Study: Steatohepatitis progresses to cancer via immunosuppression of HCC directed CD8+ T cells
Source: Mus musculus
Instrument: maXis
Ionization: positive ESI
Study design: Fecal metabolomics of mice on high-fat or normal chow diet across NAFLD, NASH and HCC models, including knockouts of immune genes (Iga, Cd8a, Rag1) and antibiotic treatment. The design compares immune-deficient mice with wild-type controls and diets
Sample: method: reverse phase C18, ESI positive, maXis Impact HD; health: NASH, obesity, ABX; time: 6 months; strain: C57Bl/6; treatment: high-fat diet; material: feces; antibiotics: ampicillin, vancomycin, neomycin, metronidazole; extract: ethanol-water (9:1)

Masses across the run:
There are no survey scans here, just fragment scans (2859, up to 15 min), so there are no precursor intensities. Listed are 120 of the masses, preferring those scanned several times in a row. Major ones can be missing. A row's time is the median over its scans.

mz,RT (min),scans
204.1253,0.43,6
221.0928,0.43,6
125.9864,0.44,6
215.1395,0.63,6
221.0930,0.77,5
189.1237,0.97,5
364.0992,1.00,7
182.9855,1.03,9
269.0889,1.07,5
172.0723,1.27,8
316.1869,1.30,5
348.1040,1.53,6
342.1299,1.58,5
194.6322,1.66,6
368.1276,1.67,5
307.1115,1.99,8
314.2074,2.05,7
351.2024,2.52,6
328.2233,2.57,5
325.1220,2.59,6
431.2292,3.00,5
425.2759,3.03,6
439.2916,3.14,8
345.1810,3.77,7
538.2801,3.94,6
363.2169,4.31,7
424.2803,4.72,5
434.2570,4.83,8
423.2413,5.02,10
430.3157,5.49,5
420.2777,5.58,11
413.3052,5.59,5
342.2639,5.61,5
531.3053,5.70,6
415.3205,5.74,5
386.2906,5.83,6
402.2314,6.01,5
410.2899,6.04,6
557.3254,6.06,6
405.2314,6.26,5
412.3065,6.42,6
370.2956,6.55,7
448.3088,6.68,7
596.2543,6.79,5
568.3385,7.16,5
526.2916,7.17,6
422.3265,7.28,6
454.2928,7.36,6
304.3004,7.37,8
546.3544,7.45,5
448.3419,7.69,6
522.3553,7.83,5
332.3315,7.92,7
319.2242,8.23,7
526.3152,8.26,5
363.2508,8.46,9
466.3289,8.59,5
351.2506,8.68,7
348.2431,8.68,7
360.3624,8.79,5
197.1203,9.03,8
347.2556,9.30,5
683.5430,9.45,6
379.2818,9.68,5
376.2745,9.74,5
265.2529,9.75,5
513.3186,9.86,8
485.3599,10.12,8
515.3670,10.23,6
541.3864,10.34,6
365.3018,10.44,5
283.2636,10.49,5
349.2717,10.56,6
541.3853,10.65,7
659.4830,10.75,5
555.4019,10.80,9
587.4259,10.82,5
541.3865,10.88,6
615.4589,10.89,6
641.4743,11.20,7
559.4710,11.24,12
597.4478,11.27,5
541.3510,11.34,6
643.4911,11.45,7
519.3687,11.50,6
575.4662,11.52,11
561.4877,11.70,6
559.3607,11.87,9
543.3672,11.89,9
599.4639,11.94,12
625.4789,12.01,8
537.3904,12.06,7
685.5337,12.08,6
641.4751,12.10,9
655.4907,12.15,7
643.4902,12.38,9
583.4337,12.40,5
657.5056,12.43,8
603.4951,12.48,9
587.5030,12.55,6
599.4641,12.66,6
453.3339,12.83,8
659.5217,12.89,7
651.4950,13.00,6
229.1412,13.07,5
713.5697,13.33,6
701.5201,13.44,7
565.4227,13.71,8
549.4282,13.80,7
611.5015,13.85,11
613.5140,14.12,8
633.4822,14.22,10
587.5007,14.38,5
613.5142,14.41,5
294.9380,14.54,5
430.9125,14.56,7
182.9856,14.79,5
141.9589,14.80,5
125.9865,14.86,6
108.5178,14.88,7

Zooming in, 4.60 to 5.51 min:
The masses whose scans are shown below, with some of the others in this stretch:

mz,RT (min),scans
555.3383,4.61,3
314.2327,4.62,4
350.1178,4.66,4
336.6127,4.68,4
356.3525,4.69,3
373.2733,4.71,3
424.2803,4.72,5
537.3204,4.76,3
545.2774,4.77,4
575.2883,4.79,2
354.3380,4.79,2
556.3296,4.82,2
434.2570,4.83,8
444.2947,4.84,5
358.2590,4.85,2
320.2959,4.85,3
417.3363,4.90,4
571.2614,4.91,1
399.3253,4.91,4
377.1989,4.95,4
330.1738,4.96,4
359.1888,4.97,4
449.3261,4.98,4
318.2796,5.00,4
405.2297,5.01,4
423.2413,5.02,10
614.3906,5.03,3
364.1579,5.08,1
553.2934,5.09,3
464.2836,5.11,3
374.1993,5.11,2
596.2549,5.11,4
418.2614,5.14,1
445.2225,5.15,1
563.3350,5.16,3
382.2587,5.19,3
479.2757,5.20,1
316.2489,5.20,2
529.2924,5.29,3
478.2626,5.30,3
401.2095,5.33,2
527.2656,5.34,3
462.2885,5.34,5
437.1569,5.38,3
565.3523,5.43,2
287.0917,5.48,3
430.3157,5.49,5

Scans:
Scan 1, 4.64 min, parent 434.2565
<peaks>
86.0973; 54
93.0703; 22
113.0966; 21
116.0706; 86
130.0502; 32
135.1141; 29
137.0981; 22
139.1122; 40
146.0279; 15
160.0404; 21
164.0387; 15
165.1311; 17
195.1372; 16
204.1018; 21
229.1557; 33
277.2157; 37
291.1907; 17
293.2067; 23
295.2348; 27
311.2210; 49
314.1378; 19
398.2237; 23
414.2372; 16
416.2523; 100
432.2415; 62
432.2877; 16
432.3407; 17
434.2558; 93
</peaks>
Fragments with one fitting formula: 139.1122 C9H15O+, 130.0502 C5H8NO3+, 116.0706 C5H10NO2+, 113.0966 C7H13O+, 93.0703 C7H9+. Formula: undetermined. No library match.

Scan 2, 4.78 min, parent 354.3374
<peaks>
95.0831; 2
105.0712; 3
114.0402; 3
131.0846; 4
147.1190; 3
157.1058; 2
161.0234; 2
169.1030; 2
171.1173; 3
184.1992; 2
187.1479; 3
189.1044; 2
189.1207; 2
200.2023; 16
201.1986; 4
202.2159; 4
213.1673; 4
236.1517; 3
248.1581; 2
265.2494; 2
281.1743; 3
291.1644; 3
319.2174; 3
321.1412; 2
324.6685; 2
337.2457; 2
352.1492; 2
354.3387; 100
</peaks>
Ion formula probably C22H44NO2+. A better scan would help confirm this.

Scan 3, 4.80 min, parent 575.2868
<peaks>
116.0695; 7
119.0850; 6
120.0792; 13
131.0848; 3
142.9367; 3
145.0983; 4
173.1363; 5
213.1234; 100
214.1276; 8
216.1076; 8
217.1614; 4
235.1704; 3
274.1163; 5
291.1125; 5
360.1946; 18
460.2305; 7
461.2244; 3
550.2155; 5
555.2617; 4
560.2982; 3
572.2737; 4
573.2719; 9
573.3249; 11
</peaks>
Ion formula probably C32H39N4O6+.
Peak formulas, by exact mass: 119.0850 = C9H11+ | 213.1234 = C10H17N2O3+ | 291.1125 = C18H15N2O2+

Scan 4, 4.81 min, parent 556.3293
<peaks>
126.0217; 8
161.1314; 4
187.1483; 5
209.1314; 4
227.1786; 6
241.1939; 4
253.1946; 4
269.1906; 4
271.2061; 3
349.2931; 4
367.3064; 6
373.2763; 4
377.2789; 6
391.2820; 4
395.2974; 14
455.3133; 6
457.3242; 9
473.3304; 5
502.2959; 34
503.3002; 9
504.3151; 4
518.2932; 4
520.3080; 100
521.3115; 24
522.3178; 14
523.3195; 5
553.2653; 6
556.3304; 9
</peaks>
The ion is C29H50NO7S+. Class: Steroids and steroid derivatives.
Peak formulas, by exact mass: 126.0217 = C2H8NO3S+ | 187.1483 = C14H19+ | 227.1786 = C17H23+ | 349.2931 = C23H41S+ | 373.2763 = C21H41O3S+ | 395.2974 = C24H43O2S+ | 473.3304 = C26H49O5S+ loss of C3HNO2 | 502.2959 = C26H46O7S+• | 520.3080 = C29H46NO5S+ loss of 2 H2O | 556.3304 = C29H50NO7S+ precursor

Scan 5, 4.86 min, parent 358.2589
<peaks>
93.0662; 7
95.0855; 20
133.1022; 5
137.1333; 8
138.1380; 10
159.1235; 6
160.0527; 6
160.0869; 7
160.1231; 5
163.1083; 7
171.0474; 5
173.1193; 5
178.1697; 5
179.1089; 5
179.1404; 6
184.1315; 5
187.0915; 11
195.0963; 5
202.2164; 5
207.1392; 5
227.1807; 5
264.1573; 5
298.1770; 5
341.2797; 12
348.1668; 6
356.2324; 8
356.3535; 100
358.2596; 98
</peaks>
Fragments with one fitting formula: 160.0869 C9H10N3+, 159.1235 C6H15N4O+, 95.0855 C7H11+. Formula: undetermined. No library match.

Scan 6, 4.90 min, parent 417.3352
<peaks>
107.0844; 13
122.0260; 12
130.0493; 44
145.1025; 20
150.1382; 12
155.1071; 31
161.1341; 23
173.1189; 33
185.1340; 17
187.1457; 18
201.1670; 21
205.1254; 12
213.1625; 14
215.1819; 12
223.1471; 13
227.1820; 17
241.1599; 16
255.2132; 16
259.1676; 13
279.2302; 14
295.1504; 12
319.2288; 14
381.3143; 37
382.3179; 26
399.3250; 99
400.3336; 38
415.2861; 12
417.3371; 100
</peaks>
Ion formula probably C27H45O3+.

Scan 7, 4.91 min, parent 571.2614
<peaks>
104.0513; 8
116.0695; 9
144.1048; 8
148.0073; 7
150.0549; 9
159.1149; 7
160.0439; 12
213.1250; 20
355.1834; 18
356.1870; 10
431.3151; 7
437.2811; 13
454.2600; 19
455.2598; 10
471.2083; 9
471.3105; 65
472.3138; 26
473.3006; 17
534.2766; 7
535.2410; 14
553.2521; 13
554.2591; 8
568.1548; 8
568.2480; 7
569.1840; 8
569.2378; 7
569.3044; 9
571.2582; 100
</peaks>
Losses from the precursor: H2O to 553.2521, 2 H2O to 535.2410. Formula: undetermined. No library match.

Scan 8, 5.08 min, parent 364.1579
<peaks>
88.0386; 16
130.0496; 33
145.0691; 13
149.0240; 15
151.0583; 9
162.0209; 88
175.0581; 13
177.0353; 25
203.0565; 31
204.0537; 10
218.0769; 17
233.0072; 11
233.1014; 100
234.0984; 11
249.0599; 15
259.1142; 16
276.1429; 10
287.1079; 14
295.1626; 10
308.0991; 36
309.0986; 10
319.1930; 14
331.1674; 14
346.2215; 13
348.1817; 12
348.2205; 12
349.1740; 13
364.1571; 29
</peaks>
Fragments with one fitting formula: 130.0496 C5H8NO3+. Formula: undetermined. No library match.

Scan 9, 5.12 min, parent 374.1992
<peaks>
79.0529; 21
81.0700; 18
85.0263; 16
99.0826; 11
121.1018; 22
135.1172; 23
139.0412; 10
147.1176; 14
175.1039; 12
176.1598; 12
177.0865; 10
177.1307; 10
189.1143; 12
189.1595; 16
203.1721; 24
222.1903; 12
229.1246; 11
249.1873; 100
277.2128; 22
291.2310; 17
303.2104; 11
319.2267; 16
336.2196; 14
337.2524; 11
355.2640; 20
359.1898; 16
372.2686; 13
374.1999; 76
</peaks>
Ion formula probably C18H32NO5S+. A better scan would help confirm this.

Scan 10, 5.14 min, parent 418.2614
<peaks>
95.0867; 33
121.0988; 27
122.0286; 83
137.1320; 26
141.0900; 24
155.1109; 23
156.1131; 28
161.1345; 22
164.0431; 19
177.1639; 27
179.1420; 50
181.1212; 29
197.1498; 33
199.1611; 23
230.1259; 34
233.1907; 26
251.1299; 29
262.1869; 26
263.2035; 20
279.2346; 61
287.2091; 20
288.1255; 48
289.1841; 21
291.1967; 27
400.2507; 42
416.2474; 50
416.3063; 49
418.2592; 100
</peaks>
Losses from the precursor: H2O to 400.2507. Fragments with one fitting formula: 156.1131 C7H14N3O+, 137.1320 C10H17+. Formula: undetermined. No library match.

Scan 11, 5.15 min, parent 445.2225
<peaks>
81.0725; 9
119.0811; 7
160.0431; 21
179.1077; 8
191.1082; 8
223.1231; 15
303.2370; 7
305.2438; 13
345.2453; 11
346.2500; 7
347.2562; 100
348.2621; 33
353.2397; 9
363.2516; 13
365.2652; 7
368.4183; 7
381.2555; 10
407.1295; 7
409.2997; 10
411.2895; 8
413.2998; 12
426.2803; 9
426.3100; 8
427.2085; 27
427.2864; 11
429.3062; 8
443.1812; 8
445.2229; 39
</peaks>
Ion formula probably C20H38NaO7S+.

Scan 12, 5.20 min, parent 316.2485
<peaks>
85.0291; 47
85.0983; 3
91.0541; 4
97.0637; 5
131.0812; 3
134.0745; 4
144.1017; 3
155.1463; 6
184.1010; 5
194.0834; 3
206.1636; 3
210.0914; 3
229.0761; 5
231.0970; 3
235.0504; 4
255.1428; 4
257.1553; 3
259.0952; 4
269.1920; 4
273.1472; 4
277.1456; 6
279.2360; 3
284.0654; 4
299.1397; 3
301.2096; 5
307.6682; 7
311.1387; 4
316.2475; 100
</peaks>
Fragments are those of a acylcarnitine. Mass fits CAR 10:0, C17H33NO4, as [M+H]+.
Peak formulas, by exact mass: 85.0291 = C4H5O2+ | 91.0541 = C7H7+ | 144.1017 = C7H14NO2+ | 316.2475 = C17H34NO4+ precursor

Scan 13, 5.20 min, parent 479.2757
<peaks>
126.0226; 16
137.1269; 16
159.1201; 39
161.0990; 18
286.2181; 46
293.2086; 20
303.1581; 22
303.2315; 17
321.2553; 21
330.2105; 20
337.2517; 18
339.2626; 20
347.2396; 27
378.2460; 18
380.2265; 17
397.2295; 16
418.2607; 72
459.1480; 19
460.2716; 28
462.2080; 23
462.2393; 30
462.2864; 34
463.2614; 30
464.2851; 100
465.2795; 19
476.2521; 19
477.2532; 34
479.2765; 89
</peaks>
Ion formula probably C25H39N2O7+. A better scan would help confirm this.

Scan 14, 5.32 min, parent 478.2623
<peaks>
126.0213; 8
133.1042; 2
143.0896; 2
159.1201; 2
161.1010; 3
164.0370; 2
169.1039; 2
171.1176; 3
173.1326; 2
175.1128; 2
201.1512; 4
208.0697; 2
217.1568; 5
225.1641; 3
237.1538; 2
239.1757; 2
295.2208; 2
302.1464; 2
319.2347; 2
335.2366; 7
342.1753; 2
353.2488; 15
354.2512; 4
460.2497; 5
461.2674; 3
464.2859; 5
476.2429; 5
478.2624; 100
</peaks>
The ion is C26H40NO5S+. Class: Steroids and steroid derivatives.
Peak formulas, by exact mass: 126.0213 = C2H8NO3S+ | 133.1042 = C7H17S+ | 143.0896 = C8H15S+ | 159.1201 = C9H19S+ | 164.0370 = C5H10NO3S+ | 169.1039 = C10H17S+ | 171.1176 = C13H15+ | 173.1326 = C13H17+ | 201.1512 = C14H19N+• | 225.1641 = C17H21+ | 237.1538 = C14H23NS+• | 335.2366 = C24H31O+ | 353.2488 = C24H33O2+ | 478.2624 = C26H40NO5S+ precursor

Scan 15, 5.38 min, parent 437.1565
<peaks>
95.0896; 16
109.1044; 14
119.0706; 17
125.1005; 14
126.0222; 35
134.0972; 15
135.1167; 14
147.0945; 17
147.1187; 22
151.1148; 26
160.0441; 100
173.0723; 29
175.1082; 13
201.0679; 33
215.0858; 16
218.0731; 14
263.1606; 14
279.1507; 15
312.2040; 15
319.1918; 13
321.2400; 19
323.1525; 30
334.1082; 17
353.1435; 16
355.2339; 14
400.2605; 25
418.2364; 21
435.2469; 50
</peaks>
Fragments with one fitting formula: 135.1167 C10H15+, 119.0706 C5H11O3+. Formula: undetermined. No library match.

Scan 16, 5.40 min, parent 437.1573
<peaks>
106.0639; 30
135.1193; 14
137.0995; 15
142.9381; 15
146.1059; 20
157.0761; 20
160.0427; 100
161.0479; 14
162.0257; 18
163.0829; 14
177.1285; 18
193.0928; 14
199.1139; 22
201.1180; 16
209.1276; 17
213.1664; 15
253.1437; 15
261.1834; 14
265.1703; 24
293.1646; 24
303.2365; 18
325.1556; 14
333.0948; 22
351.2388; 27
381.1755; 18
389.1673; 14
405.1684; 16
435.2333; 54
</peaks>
Fragments with one fitting formula: 157.0761 C10H9N2+. Formula: undetermined. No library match.

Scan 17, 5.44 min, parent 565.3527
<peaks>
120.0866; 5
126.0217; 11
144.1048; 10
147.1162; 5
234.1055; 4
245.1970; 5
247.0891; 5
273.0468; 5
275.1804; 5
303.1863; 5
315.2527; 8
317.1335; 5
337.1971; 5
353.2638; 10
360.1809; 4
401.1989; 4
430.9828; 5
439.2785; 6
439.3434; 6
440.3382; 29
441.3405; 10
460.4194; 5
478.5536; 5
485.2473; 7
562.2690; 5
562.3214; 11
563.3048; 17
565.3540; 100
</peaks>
Ion formula probably C27H53N2O8S+. A better scan would help confirm this.

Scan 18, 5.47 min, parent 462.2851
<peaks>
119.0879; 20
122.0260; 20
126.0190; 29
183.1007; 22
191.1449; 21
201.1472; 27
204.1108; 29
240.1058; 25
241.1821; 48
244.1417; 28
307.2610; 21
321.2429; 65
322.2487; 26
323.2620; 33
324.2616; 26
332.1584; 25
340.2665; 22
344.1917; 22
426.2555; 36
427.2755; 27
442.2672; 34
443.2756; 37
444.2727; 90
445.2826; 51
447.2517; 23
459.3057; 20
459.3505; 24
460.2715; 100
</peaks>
Ion formula probably C26H40NO6+.

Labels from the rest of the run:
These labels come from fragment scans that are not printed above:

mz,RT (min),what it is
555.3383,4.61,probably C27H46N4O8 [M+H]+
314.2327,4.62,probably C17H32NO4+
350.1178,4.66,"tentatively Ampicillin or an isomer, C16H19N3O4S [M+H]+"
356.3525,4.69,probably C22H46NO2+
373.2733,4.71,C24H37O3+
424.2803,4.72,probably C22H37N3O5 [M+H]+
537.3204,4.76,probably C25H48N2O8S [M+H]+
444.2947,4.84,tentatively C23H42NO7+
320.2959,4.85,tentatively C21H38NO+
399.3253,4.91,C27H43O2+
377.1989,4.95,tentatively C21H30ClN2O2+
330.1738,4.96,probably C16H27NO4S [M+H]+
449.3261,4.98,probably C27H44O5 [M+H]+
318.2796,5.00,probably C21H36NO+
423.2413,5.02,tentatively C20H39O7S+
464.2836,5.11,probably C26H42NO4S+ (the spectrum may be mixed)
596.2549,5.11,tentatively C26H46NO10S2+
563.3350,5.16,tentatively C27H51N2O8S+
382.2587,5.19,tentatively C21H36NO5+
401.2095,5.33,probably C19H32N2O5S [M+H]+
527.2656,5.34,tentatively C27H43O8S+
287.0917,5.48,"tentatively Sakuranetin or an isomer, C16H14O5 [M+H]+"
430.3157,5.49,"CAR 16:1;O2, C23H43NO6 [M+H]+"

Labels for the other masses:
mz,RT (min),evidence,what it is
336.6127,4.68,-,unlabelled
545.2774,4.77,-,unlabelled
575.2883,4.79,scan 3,tentatively C32H39N4O6+
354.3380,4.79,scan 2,tentatively C22H44NO2+
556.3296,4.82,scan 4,C29H50NO7S+
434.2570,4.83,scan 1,unlabelled
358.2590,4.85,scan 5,unlabelled
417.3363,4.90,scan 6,tentatively C27H45O3+
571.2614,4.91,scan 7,unlabelled
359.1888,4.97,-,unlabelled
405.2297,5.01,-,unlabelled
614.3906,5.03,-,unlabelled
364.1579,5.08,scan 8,unlabelled
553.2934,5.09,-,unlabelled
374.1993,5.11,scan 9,tentatively C18H32NO5S+
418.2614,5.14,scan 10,unlabelled
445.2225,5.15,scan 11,tentatively C20H38NaO7S+
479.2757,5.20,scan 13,tentatively C25H39N2O7+
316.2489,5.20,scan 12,"CAR 10:0, C17H33NO4 [M+H]+"
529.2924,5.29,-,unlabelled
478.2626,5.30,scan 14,C26H40NO5S+
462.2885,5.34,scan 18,tentatively C26H40NO6+
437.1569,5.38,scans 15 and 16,unlabelled
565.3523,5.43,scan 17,tentatively C27H53N2O8S+